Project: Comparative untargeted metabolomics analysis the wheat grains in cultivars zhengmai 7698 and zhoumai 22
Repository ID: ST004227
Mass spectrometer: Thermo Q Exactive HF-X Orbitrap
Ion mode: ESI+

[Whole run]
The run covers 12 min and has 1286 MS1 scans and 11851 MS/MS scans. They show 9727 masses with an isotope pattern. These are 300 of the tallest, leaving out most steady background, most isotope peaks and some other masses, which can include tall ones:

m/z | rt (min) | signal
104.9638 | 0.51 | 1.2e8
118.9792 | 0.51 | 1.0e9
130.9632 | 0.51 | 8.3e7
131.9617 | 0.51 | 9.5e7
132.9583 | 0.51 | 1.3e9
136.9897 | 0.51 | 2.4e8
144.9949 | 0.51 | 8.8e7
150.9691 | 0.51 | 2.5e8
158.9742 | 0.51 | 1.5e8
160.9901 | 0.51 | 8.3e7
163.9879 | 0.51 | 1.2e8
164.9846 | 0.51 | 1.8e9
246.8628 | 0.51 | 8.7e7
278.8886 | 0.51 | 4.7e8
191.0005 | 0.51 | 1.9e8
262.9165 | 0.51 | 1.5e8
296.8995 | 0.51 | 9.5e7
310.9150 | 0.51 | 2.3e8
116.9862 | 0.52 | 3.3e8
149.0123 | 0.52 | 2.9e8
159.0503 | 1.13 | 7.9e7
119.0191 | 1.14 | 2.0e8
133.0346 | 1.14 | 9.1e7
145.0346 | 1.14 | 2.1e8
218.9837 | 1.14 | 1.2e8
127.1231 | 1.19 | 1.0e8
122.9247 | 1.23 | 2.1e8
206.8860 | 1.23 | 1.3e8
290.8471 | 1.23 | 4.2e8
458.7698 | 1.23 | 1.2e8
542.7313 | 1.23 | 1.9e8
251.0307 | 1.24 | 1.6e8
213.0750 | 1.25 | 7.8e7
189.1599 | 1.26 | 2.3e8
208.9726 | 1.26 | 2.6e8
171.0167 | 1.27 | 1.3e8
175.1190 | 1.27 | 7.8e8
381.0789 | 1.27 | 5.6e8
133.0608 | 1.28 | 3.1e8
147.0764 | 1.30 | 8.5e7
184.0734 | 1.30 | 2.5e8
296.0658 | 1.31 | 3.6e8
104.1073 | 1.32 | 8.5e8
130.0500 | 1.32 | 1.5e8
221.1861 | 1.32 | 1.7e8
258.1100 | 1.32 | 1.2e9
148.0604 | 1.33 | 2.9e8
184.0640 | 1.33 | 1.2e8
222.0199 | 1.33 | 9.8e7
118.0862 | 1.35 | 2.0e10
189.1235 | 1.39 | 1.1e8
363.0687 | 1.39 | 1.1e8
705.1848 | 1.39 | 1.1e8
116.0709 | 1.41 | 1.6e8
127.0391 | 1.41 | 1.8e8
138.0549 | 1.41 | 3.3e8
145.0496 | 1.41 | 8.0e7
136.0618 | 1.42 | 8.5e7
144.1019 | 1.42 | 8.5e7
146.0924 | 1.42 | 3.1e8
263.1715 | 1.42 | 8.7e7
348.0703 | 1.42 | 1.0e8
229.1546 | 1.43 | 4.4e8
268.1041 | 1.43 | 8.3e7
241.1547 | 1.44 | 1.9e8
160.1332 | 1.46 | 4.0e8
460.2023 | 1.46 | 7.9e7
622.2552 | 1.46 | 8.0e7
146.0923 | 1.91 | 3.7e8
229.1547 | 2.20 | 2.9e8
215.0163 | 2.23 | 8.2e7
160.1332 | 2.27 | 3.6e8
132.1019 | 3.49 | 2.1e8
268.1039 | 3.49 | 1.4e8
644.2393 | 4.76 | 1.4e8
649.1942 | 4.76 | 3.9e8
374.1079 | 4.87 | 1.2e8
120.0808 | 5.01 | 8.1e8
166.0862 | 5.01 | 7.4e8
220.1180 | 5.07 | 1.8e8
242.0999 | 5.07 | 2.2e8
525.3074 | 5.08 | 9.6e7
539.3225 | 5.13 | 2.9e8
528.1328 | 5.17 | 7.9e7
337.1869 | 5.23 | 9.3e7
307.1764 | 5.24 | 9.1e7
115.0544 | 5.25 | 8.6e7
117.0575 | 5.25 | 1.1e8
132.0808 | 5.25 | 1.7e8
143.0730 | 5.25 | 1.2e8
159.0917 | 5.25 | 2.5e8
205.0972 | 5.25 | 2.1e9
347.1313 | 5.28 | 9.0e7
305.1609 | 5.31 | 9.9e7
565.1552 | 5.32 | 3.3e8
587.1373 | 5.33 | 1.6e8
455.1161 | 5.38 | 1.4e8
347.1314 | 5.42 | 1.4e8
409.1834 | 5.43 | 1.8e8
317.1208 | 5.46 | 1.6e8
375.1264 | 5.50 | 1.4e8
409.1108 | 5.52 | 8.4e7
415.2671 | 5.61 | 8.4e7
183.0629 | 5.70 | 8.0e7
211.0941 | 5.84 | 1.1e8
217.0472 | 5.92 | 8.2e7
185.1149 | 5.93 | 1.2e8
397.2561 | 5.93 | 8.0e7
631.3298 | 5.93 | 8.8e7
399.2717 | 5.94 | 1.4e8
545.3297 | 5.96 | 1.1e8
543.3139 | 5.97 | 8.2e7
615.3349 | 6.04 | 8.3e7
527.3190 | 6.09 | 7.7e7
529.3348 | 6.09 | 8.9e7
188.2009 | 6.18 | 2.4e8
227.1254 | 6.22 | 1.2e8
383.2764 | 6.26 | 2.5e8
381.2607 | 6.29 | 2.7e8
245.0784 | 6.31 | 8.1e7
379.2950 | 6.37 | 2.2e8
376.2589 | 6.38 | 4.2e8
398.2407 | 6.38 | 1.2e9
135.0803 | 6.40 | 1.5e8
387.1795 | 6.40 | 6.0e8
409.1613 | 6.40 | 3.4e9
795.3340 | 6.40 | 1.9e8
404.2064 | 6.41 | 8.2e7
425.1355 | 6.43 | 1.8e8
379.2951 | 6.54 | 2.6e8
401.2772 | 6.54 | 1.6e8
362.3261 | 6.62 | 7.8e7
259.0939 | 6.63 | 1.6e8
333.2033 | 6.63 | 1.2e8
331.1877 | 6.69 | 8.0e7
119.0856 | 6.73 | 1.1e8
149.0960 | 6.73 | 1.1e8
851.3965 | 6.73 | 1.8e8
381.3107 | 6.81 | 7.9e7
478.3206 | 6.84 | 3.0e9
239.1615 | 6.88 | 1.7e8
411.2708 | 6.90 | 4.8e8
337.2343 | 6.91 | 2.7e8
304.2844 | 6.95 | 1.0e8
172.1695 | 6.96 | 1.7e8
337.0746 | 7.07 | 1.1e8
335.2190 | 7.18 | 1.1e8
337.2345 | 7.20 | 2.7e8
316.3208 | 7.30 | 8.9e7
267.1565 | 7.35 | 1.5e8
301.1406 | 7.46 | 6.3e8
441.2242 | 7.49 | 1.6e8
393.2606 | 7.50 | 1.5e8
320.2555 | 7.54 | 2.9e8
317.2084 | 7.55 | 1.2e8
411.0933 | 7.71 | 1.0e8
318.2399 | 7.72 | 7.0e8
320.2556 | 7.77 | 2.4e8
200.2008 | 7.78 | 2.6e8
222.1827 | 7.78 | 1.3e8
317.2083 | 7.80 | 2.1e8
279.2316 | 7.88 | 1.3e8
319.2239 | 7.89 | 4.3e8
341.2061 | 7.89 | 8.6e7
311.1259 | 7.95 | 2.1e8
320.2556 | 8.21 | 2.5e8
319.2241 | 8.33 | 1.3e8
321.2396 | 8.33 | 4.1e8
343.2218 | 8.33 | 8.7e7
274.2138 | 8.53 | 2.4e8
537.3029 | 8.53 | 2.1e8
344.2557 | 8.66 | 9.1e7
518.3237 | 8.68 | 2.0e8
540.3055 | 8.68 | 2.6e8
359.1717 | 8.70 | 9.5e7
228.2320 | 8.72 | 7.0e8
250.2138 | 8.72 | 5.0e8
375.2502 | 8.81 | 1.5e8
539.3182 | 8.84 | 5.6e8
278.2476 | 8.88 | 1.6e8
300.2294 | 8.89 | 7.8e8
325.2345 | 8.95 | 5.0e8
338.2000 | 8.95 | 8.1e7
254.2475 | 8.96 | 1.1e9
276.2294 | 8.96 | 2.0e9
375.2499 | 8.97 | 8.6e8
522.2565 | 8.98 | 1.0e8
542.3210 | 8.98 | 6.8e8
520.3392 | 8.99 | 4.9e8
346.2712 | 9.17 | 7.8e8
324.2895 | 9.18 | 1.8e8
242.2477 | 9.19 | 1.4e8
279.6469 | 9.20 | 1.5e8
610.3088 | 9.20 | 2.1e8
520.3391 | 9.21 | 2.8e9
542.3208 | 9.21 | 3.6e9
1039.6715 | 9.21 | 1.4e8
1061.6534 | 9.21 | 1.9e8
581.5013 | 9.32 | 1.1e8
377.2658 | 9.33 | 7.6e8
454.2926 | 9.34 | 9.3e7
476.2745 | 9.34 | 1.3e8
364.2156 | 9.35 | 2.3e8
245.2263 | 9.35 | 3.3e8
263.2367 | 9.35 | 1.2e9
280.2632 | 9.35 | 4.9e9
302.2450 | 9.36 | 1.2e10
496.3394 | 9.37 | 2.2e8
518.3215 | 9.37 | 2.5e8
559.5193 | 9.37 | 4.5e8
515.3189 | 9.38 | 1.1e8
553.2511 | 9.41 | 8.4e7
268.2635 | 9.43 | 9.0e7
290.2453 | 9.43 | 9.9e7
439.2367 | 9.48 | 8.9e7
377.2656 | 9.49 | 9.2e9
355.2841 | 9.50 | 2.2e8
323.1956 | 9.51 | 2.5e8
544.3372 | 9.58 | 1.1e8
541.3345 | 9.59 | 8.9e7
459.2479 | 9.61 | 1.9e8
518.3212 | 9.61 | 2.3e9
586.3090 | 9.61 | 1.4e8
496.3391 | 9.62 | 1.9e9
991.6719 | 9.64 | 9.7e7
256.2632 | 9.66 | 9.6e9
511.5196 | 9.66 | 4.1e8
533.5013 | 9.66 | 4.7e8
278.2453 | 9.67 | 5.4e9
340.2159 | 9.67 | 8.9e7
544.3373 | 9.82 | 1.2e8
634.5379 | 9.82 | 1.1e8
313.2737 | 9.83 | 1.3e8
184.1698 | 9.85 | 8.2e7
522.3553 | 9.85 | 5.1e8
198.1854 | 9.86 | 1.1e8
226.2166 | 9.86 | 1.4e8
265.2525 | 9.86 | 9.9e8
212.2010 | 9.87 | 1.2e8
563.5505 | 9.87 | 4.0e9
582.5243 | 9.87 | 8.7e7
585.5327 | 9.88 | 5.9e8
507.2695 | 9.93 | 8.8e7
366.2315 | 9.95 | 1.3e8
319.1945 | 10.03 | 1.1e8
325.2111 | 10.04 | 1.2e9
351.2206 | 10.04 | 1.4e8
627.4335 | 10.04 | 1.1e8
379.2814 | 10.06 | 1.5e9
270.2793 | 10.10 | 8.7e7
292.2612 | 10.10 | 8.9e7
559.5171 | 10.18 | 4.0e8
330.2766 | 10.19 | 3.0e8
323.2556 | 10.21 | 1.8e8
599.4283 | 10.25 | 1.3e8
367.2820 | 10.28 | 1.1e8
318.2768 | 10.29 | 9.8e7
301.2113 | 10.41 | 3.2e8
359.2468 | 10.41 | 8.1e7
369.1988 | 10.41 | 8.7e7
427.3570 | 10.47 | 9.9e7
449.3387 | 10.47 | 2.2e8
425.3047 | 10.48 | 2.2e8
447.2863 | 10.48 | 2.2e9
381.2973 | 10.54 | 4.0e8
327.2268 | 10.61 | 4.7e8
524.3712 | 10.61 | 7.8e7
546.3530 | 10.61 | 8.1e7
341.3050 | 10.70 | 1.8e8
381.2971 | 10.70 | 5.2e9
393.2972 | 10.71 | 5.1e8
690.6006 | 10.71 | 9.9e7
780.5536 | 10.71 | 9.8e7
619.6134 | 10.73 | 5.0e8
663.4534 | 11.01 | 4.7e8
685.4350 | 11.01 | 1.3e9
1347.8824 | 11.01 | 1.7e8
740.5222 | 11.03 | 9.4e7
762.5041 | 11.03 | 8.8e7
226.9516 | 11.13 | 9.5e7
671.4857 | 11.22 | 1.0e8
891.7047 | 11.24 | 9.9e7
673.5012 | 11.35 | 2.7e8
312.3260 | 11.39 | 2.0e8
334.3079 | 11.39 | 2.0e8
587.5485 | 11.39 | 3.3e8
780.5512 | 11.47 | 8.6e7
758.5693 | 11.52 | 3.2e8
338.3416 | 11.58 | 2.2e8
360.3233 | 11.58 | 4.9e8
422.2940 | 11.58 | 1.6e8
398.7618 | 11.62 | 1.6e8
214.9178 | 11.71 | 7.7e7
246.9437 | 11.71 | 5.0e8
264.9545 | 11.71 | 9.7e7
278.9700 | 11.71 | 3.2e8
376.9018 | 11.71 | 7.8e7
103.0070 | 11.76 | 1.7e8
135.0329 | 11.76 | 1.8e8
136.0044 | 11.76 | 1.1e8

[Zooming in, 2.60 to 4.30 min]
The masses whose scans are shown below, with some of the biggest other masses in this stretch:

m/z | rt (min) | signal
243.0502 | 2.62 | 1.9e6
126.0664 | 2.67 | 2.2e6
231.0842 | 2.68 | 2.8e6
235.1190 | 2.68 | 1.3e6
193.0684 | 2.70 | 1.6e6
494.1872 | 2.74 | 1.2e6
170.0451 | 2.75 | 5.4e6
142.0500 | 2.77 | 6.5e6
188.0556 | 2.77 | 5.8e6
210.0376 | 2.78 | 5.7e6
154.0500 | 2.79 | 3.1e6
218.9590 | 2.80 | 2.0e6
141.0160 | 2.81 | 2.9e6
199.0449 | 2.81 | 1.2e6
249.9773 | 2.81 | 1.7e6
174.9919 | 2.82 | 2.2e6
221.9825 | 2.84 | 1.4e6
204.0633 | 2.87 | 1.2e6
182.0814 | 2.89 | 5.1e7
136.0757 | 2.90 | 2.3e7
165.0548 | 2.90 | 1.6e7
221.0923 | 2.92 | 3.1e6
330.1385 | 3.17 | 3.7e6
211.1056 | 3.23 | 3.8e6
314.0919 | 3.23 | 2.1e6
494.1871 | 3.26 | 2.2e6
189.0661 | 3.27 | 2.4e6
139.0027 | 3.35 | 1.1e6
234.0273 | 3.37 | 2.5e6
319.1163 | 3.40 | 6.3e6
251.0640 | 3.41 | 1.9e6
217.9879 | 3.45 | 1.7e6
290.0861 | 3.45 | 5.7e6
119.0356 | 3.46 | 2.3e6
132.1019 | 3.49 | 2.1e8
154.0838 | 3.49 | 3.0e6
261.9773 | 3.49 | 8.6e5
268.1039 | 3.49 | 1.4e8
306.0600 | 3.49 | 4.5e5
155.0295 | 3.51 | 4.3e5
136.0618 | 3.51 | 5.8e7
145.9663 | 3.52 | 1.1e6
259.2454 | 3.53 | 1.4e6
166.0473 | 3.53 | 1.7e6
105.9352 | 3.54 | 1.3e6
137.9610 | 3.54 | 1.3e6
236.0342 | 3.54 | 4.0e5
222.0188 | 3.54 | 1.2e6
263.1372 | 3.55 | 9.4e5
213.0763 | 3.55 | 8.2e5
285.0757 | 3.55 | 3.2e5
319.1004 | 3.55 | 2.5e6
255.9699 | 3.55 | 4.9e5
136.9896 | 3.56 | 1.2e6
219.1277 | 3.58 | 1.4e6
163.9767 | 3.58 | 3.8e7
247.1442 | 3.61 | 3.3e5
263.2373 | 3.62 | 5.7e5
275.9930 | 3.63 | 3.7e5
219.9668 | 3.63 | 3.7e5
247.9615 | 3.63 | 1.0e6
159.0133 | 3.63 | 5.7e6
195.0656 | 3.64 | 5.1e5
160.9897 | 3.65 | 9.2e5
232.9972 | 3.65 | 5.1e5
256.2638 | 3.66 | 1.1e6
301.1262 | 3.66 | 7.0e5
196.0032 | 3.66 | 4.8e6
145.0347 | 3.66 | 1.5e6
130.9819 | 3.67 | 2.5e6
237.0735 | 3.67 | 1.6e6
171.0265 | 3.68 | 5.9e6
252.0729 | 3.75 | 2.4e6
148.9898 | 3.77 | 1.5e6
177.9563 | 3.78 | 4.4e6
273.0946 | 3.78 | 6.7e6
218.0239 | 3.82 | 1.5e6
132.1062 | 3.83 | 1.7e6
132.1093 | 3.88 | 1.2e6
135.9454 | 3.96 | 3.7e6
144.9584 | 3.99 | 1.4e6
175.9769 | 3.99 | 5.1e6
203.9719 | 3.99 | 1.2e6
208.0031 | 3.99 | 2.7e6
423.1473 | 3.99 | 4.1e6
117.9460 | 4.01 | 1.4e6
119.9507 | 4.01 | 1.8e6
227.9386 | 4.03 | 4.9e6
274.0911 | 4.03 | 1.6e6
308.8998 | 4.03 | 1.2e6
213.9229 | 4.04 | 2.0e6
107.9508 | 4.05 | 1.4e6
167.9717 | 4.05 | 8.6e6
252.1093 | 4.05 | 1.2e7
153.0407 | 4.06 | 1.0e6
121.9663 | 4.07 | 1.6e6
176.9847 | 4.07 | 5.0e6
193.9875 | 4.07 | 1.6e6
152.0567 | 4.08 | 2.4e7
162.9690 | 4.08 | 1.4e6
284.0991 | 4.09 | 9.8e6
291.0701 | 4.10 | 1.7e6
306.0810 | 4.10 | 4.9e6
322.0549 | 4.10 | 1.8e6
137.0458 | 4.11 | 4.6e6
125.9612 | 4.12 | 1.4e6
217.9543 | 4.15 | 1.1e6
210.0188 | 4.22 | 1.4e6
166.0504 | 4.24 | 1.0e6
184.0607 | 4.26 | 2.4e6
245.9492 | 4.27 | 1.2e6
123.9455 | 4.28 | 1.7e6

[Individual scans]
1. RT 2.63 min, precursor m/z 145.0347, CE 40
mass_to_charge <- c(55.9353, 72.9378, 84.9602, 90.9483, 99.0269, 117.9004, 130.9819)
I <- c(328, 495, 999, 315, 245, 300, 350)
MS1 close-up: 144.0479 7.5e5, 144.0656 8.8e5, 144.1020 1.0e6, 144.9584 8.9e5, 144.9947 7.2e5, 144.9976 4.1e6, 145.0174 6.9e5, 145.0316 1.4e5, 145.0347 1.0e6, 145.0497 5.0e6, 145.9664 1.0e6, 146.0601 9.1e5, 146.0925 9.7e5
Reads as inorganic or metal-containing ion. (p = 0.80) The spectrum may be mixed.

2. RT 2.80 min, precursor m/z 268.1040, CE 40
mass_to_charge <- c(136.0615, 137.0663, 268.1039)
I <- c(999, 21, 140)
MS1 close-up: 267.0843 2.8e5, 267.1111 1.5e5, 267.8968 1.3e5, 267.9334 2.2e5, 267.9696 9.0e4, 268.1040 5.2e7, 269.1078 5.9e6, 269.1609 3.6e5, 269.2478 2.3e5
Likely Adenosine, Nc1ncnc2c1ncn2C1OC(CO)C(O)C1O (C10H13N5O4, [M+H]+). (p = 0.75).
Peaks:
m/z 136.0615 C5H6N5+ protonated adenine
m/z 268.1039 C10H14N5O4+ precursor
Structure candidates for C10H13N5O4 [M+H]+, most likely first:
0.75 Adenosine, Nc1ncnc2c1ncn2C1OC(CO)C(O)C1O
0.25 none of these

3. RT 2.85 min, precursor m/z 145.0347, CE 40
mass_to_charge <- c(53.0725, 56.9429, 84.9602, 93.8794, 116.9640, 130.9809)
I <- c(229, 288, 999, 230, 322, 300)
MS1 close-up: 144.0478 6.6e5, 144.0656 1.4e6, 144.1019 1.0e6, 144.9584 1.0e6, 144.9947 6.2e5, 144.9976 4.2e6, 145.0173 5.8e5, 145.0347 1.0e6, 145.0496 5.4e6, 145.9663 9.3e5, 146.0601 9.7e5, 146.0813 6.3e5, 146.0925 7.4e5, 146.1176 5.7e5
Reads as inorganic or metal-containing ion. (p = 0.80) The spectrum may be mixed.

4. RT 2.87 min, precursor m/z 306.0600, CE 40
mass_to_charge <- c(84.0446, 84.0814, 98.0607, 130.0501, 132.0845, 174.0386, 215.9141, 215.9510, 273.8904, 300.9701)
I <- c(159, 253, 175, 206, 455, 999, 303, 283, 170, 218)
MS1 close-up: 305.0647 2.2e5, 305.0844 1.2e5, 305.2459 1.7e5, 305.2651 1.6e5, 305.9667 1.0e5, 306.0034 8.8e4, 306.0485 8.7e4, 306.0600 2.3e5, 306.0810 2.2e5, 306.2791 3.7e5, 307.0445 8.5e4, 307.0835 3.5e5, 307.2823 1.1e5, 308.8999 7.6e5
Elutes with scan 2, and together they fit one molecule, C10H13N5O4, as [M+H]+ there and [M+K]+ here. That would make the ion C10H13KN5O4+.
Peaks:
m/z 84.0446 C4H6NO+
m/z 84.0814 C5H10N+
m/z 98.0607 C5H8NO+

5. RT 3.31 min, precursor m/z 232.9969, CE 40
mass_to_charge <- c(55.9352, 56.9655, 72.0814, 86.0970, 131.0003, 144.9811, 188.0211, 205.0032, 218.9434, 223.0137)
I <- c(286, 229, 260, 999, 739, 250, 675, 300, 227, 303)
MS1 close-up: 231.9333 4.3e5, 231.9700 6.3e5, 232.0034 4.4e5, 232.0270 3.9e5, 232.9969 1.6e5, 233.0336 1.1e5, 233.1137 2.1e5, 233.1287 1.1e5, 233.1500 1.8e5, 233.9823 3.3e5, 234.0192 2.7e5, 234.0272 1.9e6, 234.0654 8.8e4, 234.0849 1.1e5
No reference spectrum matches. No formula scored well. The spectrum may be mixed.

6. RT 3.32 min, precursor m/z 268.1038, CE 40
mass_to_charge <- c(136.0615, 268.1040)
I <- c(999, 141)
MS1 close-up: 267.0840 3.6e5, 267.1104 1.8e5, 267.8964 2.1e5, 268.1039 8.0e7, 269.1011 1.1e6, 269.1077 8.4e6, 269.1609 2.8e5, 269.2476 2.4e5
Likely Adenosine, Nc1ncnc2c1ncn2C1OC(CO)C(O)C1O (C10H13N5O4, [M+H]+). (p = 0.75).
Peaks:
m/z 136.0615 C5H6N5+ protonated adenine
m/z 268.1040 C10H14N5O4+ precursor
Structure candidates for C10H13N5O4 [M+H]+, most likely first:
0.75 Adenosine, Nc1ncnc2c1ncn2C1OC(CO)C(O)C1O
0.25 none of these

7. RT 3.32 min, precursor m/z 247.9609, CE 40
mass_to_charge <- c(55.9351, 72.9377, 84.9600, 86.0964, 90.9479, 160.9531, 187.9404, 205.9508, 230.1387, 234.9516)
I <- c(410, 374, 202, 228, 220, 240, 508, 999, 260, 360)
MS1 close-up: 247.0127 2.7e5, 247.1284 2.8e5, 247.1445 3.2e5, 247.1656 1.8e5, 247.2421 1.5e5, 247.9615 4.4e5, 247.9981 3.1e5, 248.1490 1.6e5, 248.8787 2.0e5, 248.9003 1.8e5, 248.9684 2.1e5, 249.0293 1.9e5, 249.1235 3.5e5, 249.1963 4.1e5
Reads as inorganic or metal-containing ion. (p = 0.80) The spectrum may be mixed.

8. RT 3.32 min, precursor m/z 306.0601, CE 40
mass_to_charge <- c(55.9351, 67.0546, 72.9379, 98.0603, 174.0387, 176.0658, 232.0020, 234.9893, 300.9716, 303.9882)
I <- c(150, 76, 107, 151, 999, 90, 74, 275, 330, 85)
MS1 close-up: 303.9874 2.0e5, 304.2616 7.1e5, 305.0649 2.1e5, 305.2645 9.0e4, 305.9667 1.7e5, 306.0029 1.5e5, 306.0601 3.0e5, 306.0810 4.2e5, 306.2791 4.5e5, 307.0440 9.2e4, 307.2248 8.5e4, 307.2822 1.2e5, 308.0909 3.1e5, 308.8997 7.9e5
This mass peaks at the same time as that of scan 2, and together they fit one molecule, C10H13N5O4, as [M+H]+ there and [M+K]+ here. The ion is then C10H13KN5O4+.
Peaks:
m/z 67.0546 C5H7+
m/z 98.0603 C5H8NO+

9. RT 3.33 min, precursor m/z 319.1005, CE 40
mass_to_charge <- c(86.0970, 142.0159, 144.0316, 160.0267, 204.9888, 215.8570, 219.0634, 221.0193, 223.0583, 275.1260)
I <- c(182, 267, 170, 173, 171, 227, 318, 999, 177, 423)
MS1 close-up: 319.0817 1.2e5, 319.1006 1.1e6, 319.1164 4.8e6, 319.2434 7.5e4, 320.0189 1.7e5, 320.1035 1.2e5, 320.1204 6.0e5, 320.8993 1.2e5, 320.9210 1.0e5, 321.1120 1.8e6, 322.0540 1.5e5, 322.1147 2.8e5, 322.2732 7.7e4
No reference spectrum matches. No formula scored well. Fragments with one fitting formula: 86.0970 C5H12N+. Commonly read as 86.0970 (leucine or isoleucine immonium), though other structures fit. The spectrum may be mixed.

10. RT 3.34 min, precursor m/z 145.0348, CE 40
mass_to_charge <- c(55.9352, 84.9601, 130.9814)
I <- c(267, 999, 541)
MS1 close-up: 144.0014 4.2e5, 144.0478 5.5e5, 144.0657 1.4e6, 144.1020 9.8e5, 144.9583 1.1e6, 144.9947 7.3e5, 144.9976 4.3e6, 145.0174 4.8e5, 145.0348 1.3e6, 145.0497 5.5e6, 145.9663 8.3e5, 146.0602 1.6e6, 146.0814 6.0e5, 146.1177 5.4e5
Reads as inorganic or metal-containing ion. This scan alone may not settle the call. (p = 0.78) The spectrum may be mixed.

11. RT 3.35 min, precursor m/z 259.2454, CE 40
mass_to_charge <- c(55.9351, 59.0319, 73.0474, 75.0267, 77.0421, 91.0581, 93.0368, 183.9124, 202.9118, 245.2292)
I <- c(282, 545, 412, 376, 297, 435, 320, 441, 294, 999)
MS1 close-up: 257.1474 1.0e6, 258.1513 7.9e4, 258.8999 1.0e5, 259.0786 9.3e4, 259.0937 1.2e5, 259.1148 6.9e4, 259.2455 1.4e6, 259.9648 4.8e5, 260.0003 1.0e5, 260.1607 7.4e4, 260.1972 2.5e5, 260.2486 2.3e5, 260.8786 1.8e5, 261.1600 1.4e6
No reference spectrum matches. No formula scored well.

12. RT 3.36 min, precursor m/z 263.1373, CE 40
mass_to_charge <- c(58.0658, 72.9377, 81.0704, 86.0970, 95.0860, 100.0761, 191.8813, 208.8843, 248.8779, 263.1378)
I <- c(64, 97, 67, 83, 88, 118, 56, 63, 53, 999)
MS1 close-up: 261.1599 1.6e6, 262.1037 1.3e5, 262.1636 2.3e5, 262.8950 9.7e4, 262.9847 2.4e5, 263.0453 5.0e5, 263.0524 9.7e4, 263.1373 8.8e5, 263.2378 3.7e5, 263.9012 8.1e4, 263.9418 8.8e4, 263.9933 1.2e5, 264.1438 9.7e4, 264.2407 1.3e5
Ion formula C12H20N2NaO3+; adduct and structure open. This ion alone may not settle the call. The spectrum may be mixed.

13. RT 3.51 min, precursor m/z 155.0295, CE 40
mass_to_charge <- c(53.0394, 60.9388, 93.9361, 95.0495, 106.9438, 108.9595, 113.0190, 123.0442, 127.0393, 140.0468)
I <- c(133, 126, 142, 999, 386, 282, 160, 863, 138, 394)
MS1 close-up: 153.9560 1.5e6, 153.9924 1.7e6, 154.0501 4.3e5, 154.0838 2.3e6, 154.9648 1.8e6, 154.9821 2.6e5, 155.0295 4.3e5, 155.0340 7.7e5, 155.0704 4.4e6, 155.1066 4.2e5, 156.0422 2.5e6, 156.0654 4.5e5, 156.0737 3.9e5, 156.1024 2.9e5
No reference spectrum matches. No formula scored well. Fragments with one fitting formula: 95.0495 C6H7O+, 53.0394 C4H5+. The spectrum may be mixed.

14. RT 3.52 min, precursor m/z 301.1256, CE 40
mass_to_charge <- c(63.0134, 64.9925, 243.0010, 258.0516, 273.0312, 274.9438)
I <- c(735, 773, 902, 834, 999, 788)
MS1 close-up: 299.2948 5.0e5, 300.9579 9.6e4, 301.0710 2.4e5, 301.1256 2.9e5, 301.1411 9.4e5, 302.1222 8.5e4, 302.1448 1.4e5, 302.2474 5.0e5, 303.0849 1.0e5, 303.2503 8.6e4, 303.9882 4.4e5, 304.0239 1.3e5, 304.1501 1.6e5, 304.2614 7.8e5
Ion formula probably C10H17N6O5+. This ion alone may not settle the call. The spectrum may be mixed.

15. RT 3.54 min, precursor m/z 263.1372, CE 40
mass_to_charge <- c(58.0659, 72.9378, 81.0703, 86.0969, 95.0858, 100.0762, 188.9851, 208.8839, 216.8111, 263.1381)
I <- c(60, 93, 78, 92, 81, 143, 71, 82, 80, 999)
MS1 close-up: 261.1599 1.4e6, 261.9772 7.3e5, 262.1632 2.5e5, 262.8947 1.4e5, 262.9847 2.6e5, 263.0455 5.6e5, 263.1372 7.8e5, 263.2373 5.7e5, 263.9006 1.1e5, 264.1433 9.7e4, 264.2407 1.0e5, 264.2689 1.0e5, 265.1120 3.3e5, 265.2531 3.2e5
Ion formula C12H20N2NaO3+; adduct and structure open. This ion alone may not settle the call. The spectrum may be mixed.

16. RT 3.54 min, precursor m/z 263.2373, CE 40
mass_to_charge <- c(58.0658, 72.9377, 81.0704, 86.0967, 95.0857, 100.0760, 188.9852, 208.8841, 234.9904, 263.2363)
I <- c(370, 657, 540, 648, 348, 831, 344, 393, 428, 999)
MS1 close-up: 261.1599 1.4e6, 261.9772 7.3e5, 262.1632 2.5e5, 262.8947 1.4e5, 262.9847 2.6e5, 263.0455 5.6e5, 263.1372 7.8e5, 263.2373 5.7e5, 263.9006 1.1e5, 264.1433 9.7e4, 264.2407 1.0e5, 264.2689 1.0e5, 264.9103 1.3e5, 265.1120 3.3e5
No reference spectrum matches. No formula scored well. Fragments with one fitting formula: 95.0857 C7H11+, 81.0704 C6H9+, 58.0658 C3H8N+. The spectrum may be mixed.

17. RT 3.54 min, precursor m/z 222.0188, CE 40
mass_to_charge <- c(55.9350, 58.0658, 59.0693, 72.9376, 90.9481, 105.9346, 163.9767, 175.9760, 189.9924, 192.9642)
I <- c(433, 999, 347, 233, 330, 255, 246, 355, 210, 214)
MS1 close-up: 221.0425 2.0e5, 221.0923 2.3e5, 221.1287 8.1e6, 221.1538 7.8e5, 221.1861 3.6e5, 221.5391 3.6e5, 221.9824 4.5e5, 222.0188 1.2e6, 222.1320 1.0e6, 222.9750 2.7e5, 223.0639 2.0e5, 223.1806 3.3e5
Reads as inorganic or metal-containing ion. (p = 0.80) The spectrum may be mixed.

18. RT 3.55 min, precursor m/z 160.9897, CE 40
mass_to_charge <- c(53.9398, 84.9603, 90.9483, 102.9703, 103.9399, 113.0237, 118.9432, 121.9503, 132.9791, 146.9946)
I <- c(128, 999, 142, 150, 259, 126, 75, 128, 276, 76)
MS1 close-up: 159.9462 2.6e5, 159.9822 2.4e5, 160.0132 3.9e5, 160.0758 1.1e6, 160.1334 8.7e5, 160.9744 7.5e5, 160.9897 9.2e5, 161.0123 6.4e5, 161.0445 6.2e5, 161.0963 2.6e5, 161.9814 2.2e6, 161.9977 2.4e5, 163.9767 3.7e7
Reads as inorganic or metal-containing ion. (p = 0.80) The spectrum may be mixed.

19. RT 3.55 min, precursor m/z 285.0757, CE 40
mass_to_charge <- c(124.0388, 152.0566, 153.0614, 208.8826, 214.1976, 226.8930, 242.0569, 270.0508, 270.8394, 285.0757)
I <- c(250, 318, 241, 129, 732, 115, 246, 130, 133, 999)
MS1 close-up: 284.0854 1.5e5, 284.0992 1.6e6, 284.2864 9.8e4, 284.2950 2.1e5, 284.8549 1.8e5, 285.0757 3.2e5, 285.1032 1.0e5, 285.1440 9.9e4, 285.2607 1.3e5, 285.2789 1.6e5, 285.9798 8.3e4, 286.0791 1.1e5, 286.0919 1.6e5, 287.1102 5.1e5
Ion formula C16H13O5+; adduct and structure open. Much of the strong signal is not assigned to this ion. The spectrum may be mixed.

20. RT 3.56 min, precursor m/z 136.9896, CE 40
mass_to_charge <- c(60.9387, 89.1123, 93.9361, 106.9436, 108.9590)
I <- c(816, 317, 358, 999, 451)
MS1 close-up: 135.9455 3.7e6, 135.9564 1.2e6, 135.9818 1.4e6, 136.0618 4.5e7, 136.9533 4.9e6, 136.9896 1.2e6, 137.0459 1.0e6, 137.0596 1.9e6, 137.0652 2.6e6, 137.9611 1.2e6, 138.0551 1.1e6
Reads as inorganic or metal-containing ion. (p = 0.65) The spectrum may be mixed.

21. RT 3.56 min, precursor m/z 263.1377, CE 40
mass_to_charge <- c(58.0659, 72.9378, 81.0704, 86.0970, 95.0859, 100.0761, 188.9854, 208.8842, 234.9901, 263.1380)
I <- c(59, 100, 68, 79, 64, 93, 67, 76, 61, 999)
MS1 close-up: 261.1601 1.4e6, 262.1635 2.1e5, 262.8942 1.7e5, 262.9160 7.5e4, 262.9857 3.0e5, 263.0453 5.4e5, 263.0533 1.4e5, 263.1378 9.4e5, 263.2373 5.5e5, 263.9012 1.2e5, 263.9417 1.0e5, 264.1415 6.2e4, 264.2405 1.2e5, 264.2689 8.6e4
Ion formula probably C12H20N2NaO3+. This ion alone may not settle the call. The spectrum may be mixed.

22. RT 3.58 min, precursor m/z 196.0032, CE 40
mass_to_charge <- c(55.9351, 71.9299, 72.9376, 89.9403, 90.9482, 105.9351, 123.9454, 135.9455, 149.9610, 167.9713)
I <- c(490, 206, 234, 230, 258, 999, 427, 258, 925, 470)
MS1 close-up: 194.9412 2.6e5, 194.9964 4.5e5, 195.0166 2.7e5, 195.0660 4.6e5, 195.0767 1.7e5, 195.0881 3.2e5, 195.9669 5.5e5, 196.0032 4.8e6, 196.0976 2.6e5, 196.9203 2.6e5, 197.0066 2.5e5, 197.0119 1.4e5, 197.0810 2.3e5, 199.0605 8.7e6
Reads as inorganic or metal-containing ion. (p = 0.80)

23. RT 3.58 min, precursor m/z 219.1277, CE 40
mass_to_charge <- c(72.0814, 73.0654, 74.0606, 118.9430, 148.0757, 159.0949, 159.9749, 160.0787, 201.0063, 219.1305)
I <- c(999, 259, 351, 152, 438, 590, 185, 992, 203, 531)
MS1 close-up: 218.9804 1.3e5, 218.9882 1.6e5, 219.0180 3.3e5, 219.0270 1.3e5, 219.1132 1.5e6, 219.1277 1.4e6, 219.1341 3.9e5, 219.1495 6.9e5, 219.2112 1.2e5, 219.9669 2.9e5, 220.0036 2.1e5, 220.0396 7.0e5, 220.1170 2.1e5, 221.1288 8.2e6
Ion formula probably C8H19N4OS+. This spectrum alone may not be enough to confirm it. (p = 0.75) The spectrum may be mixed.
Peaks:
m/z 72.0814 C4H10N+
m/z 73.0654 C4H9O+
m/z 74.0606 C3H8NO+
m/z 159.0949 C7H15N2S+
m/z 160.0787 C7H14NOS+
m/z 219.1305 C8H19N4OS+ precursor

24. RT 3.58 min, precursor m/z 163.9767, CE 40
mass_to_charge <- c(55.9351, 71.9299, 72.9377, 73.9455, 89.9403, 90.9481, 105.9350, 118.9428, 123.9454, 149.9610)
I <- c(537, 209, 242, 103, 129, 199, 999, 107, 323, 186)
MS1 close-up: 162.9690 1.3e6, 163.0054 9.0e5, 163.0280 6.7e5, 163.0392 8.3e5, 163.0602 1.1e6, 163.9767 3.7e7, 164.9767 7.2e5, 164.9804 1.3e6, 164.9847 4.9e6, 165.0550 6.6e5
Reads as inorganic or metal-containing ion. (p = 0.80)

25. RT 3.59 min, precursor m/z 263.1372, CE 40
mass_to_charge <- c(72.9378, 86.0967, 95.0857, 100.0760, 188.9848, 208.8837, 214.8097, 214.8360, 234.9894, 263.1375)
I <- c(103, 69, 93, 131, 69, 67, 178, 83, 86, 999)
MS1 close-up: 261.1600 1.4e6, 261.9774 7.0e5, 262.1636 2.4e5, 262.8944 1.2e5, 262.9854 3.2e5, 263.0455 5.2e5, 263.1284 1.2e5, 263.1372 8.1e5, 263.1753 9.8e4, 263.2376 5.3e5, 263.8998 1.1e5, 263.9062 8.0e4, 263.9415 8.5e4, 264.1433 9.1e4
Ion formula probably C12H20N2NaO3+. This ion alone may not settle the call. The spectrum may be mixed.

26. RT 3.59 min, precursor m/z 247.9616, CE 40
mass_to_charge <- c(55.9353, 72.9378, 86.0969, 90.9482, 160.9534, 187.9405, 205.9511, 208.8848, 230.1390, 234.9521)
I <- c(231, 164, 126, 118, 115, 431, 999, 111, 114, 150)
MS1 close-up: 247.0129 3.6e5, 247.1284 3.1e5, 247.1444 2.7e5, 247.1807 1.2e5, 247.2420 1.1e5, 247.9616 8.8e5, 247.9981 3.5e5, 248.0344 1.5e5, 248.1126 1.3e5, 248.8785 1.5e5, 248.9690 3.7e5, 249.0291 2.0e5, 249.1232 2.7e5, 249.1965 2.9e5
Reads as inorganic or metal-containing ion. (p = 0.80) The spectrum may be mixed.

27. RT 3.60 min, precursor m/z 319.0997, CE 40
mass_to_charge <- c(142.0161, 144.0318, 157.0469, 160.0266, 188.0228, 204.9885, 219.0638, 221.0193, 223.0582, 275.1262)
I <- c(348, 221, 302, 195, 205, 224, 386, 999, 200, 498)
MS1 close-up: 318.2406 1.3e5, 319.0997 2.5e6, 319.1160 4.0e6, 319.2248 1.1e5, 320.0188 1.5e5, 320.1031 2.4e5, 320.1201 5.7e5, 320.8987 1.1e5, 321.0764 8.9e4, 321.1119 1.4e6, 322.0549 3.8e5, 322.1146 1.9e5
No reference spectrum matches. No formula scored well. Losses from the precursor: C6H10O5 to 157.0469. The spectrum may be mixed.

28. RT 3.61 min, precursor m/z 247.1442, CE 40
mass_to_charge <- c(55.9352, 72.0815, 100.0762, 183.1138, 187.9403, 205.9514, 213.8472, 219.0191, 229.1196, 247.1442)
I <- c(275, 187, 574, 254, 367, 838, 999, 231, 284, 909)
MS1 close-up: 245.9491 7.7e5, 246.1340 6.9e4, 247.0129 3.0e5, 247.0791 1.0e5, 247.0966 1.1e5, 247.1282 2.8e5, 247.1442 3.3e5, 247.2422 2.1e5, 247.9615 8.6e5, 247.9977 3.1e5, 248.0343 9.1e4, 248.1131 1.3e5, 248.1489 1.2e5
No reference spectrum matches. No formula scored well. Fragments with one fitting formula: 100.0762 C5H10NO+, 72.0815 C4H10N+. The spectrum may be mixed.

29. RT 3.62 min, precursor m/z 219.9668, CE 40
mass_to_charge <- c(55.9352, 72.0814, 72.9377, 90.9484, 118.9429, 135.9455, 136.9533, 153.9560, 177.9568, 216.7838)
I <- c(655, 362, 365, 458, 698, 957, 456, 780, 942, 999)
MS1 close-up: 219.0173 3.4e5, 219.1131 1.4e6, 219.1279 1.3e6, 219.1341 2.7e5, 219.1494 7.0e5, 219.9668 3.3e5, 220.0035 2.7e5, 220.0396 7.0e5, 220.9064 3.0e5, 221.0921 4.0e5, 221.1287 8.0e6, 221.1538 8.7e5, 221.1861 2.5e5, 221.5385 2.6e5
Reads as inorganic or metal-containing ion. (p = 0.80) The spectrum may be mixed.

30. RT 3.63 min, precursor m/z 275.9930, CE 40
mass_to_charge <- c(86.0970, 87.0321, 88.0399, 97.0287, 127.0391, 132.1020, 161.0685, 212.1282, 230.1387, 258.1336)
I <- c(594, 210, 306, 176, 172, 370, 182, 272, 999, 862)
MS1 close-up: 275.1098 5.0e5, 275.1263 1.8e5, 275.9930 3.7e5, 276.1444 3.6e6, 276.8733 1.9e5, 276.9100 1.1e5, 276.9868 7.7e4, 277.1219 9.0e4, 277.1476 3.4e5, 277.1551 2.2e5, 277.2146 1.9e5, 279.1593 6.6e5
Reads as inorganic or metal-containing ion. This scan alone may not settle the call. (p = 0.78) The spectrum may be mixed.

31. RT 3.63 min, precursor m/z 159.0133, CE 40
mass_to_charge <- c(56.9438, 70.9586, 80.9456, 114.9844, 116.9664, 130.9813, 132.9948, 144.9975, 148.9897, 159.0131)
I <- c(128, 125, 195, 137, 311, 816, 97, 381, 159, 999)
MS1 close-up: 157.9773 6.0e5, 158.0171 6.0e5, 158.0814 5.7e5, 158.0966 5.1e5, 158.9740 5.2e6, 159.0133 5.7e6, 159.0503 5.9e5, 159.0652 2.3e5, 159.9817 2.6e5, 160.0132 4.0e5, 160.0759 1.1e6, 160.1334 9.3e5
Reads as inorganic or metal-containing ion. (p = 0.80) The spectrum may be mixed.

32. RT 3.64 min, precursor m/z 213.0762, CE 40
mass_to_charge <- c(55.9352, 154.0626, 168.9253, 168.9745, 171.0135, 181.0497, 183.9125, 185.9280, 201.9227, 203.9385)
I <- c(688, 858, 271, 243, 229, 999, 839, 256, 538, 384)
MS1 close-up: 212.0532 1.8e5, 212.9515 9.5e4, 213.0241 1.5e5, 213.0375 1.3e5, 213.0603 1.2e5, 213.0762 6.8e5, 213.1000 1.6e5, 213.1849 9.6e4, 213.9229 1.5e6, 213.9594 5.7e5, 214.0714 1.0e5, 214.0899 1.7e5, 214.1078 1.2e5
Tentatively Methyl syringate, COC(=O)c1cc(OC)c(O)c(OC)c1 (C10H12O5, [M+H]+). Much of the strong signal is not assigned to this ion. The spectrum may be mixed.

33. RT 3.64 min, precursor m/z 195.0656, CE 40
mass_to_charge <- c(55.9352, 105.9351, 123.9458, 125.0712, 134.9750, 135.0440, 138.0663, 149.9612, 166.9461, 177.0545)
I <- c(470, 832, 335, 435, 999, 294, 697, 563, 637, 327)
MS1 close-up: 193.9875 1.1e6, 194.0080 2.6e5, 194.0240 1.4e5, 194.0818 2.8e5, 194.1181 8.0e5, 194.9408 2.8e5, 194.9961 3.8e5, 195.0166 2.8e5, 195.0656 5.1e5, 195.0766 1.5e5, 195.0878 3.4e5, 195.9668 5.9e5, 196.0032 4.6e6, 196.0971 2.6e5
Ion formula probably C10H11O4+. This ion alone may not settle the call. Much of the strong signal is not assigned to this ion. The spectrum may be mixed.

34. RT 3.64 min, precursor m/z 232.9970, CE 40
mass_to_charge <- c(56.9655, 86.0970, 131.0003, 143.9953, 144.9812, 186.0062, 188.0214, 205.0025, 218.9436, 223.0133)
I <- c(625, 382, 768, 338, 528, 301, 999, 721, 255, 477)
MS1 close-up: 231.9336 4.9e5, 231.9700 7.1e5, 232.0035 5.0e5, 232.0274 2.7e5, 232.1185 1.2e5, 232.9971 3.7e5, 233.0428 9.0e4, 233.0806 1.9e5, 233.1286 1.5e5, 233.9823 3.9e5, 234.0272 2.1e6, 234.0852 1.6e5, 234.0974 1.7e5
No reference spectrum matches. No formula scored well. Losses from the precursor: CO to 205.0025, C6H8O6 to 56.9655. The spectrum may be mixed.

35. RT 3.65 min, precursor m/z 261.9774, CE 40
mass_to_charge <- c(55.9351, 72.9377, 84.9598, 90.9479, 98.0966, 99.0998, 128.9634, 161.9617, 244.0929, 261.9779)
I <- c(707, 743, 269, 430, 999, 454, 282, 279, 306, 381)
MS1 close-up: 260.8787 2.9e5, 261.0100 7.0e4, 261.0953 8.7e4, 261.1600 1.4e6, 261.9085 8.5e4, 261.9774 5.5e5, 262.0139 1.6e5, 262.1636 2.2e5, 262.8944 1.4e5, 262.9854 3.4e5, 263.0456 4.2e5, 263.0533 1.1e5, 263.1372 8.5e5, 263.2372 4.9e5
Reads as inorganic or metal-containing ion. (p = 0.80)

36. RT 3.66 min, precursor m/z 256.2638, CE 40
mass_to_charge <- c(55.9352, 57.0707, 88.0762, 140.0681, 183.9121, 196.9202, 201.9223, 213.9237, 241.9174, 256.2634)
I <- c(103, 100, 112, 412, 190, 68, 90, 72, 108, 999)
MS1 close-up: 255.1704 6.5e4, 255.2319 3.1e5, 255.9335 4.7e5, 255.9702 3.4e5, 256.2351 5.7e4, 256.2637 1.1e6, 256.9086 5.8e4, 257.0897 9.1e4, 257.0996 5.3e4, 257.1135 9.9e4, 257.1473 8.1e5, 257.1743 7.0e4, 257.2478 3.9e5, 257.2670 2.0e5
Likely formula C16H33NO ([M+H]+, ion C16H34NO+).

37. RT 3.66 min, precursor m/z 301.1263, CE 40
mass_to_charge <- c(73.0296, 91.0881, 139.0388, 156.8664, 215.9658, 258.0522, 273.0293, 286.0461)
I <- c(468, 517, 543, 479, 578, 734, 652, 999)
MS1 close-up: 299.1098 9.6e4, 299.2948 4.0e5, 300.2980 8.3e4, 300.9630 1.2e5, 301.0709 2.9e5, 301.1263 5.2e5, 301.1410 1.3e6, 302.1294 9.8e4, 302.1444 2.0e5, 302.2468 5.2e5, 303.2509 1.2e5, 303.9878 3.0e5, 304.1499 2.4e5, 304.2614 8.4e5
Ion formula probably C10H17N6O5+. This ion alone may not settle the call. The spectrum may be mixed.

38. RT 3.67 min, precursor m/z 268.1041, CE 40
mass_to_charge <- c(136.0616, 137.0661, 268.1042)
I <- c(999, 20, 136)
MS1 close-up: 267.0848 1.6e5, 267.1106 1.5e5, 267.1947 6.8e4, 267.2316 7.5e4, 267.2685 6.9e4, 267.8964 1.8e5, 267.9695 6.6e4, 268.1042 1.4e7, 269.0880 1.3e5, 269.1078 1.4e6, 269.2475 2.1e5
Likely Adenosine, Nc1ncnc2c1ncn2C1OC(CO)C(O)C1O or a close isomer (C10H13N5O4, [M+H]+). (p = 0.70).
Peaks:
m/z 136.0616 C5H6N5+
m/z 268.1042 C10H14N5O4+ precursor
Structure candidates for C10H13N5O4 [M+H]+, most likely first:
0.29 Adenosine, Nc1ncnc2c1ncn2C1OC(CO)C(O)C1O
0.71 none of these

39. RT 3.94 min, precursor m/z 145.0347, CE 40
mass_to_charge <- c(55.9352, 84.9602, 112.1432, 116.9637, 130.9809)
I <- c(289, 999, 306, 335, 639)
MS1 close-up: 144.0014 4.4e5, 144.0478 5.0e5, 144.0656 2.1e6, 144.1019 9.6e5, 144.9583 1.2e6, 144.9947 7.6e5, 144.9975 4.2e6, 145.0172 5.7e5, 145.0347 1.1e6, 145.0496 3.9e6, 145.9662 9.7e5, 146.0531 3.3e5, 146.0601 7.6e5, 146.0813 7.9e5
Reads as inorganic or metal-containing ion. (p = 0.80) The spectrum may be mixed.

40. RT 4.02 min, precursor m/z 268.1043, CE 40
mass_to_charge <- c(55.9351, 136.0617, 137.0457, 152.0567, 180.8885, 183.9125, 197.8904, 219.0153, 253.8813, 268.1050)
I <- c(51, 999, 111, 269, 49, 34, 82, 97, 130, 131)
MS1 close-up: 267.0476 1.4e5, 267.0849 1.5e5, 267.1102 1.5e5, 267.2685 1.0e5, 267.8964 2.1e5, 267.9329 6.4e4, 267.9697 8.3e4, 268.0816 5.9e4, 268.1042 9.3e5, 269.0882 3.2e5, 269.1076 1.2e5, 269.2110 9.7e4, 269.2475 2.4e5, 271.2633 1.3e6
Tentatively Adenosine, Nc1ncnc2c1ncn2C1OC(CO)C(O)C1O or a related isomer (C10H13N5O4, [M+H]+). (p = 0.58). Class: Purine nucleosides.
Peaks:
m/z 136.0617 C5H6N5+
m/z 137.0457 C5H5N4O+
m/z 152.0567 C5H6N5O+
m/z 268.1050 C10H14N5O4+ precursor
Structure candidates for C10H13N5O4 [M+H]+, most likely first:
0.35 Adenosine, Nc1ncnc2c1ncn2C1OC(CO)C(O)C1O
0.03 2-(6-aminopurin-9-yl)oxane-3,4,5-triol, Nc1ncnc2c1ncn2C1OCC(O)C(O)C1O
0.62 none of these

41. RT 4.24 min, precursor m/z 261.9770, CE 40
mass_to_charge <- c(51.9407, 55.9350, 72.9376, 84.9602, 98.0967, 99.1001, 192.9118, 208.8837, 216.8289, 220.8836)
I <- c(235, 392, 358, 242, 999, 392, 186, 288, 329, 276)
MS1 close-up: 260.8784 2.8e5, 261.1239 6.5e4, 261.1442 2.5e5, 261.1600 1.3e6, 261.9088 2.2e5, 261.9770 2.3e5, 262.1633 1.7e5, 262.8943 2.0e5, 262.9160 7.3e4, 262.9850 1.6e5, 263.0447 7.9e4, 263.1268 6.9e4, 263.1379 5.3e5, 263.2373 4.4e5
Reads as inorganic or metal-containing ion. (p = 0.65) The spectrum may be mixed.

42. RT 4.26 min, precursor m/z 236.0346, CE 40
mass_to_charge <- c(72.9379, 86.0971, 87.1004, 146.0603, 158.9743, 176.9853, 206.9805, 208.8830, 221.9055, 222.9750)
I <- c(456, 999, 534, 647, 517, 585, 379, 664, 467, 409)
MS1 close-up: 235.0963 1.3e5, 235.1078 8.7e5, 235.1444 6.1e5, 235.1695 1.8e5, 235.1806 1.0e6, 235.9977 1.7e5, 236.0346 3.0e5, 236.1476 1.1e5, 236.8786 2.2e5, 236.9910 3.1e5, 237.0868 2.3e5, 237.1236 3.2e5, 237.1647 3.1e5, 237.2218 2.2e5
Reads as inorganic or metal-containing ion. (p = 0.80) The spectrum may be mixed.

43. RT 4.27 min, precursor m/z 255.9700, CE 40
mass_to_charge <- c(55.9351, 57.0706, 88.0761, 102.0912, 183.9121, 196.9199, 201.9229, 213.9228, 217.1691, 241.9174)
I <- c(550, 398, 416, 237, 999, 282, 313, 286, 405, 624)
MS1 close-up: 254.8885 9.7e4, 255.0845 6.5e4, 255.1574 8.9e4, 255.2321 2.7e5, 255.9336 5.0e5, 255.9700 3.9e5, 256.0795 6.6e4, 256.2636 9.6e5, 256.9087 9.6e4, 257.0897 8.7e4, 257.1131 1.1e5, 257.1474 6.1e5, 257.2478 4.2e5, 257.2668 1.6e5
Reads as inorganic or metal-containing ion. (p = 0.80) The spectrum may be mixed.

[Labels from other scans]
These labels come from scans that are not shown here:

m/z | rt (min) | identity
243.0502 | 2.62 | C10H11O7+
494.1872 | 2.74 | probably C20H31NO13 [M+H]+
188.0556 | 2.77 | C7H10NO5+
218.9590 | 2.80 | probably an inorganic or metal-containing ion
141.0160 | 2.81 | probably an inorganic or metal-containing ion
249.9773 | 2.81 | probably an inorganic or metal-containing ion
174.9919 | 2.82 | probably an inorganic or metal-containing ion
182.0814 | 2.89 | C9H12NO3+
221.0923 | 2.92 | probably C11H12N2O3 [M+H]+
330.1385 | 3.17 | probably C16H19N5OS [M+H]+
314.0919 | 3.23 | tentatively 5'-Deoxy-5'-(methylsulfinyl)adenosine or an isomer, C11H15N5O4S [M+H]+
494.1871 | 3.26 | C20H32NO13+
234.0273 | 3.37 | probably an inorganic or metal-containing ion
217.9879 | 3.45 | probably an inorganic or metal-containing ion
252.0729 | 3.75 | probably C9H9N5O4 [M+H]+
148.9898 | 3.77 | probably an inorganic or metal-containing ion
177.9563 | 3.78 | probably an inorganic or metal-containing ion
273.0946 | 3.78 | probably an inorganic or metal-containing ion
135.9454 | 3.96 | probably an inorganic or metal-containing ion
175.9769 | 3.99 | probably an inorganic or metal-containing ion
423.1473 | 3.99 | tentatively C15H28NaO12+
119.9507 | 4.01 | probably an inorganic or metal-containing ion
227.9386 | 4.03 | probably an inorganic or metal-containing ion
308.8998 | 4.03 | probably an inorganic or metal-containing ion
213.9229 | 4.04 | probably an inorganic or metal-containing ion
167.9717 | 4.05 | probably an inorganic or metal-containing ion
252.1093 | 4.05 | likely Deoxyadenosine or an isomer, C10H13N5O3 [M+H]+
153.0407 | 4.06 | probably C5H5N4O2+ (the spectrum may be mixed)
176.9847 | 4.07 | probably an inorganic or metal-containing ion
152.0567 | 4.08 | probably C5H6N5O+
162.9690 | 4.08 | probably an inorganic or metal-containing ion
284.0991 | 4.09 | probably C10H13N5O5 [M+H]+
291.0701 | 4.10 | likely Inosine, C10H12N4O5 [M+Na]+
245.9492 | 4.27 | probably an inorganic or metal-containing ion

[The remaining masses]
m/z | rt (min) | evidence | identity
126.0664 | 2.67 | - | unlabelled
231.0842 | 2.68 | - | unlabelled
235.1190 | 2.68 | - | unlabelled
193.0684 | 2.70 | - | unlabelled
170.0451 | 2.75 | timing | probably [M+H-H2O]+ of the molecule that gives 188.0556 (C7H9NO5)
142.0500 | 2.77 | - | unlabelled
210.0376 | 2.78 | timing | probably [M+Na]+ of the molecule that gives 188.0556 (C7H9NO5)
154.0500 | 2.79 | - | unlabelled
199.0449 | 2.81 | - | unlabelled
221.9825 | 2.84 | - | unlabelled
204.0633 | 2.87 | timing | probably [M+Na]+ of the molecule that gives 182.0814 (C9H11NO3)
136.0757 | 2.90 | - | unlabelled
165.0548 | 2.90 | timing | probably [M+H-NH3]+ of the molecule that gives 182.0814 (C9H11NO3)
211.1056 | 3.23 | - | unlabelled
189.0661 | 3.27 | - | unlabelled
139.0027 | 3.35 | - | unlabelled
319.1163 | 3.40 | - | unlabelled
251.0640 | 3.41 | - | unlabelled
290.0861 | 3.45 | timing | probably [M+Na]+ of the molecule that gives 268.1039 (likely Adenosine)
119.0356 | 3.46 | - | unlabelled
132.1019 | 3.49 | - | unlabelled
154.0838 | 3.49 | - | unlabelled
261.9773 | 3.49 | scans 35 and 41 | probably an inorganic or metal-containing ion
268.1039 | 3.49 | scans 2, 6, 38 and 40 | likely Adenosine, C10H13N5O4 [M+H]+
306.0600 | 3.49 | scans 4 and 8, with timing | probably [M+K]+ of the molecule that gives 268.1039 (likely Adenosine)
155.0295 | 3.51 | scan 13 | unlabelled
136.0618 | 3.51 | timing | probably an in-source fragment of the molecule that gives 268.1039 (likely Adenosine)
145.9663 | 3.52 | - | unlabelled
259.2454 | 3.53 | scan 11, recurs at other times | unlabelled (perhaps background, or a peak's tail)
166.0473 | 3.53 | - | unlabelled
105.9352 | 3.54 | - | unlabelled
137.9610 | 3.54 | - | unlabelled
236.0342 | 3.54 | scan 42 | probably an inorganic or metal-containing ion
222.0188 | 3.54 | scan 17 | probably an inorganic or metal-containing ion
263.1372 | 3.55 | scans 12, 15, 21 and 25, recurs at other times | probably C12H20N2NaO3+ (the spectrum may be mixed) (perhaps background, or a peak's tail)
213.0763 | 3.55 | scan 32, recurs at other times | tentatively Methyl syringate, C10H12O5 [M+H]+ (the spectrum may be mixed) (perhaps background, or a peak's tail)
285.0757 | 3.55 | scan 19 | probably C16H13O5+ (the spectrum may be mixed)
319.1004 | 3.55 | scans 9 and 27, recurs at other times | unlabelled (perhaps background, or a peak's tail)
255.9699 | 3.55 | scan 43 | probably an inorganic or metal-containing ion
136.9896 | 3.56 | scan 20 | probably an inorganic or metal-containing ion
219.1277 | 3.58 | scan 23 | tentatively C8H19N4OS+ (the spectrum may be mixed)
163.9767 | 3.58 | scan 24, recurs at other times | probably an inorganic or metal-containing ion (perhaps background, or a peak's tail)
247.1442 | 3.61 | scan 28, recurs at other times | unlabelled (perhaps background, or a peak's tail)
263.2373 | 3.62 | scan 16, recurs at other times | unlabelled (perhaps background, or a peak's tail)
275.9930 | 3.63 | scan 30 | probably an inorganic or metal-containing ion
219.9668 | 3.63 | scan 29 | probably an inorganic or metal-containing ion
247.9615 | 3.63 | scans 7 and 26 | probably an inorganic or metal-containing ion
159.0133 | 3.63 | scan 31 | probably an inorganic or metal-containing ion
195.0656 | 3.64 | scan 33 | tentatively C10H11O4+ (the spectrum may be mixed)
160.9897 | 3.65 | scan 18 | probably an inorganic or metal-containing ion
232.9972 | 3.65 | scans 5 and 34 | unlabelled
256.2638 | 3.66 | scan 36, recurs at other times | probably C16H33NO [M+H]+ (perhaps background, or a peak's tail)
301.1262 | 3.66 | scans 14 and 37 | tentatively C10H17N6O5+ (the spectrum may be mixed)
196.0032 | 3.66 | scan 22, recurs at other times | probably an inorganic or metal-containing ion (perhaps background, or a peak's tail)
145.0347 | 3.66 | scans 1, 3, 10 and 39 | probably an inorganic or metal-containing ion
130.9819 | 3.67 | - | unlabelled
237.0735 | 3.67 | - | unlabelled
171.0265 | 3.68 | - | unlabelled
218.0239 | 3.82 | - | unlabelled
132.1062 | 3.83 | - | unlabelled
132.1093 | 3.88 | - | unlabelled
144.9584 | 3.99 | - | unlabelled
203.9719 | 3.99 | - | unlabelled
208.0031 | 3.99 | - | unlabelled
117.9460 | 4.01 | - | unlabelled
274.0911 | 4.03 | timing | probably [M+Na]+ of the molecule that gives 252.1093 (likely Deoxyadenosine or an isomer)
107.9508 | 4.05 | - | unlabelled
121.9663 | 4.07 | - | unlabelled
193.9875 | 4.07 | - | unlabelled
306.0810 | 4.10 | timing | probably [M+Na]+ of the molecule that gives 284.0991 (C10H13N5O5)
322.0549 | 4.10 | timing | probably [M+K]+ of the molecule that gives 284.0991 (C10H13N5O5)
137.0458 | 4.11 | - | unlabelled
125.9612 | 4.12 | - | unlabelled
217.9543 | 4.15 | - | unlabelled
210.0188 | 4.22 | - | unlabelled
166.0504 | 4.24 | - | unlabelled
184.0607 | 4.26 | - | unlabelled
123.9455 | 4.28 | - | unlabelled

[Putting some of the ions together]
- At 2.77 min, 3 masses probably come from one molecule, C7H9NO5: 188.0556 [M+H]+, 210.0376 [M+Na]+ and 170.0451 [M+H-H2O]+.
- At 2.89 min, 3 masses probably come from one molecule, C9H11NO3: 182.0814 [M+H]+, 204.0633 [M+Na]+ and 165.0548 [M+H-NH3]+.
- At 3.49 min, 4 masses probably come from one molecule, likely Adenosine (C10H13N5O4): 268.1039 [M+H]+, 290.0861 [M+Na]+, 306.0600 [M+K]+ and 136.0618 fragment.
- At 4.05 min, 2 masses probably come from one molecule, likely Deoxyadenosine or an isomer (C10H13N5O3): 252.1093 [M+H]+ and 274.0911 [M+Na]+.
- At 4.09 min, 3 masses probably come from one molecule, C10H13N5O5: 284.0991 [M+H]+, 306.0810 [M+Na]+ and 322.0549 [M+K]+.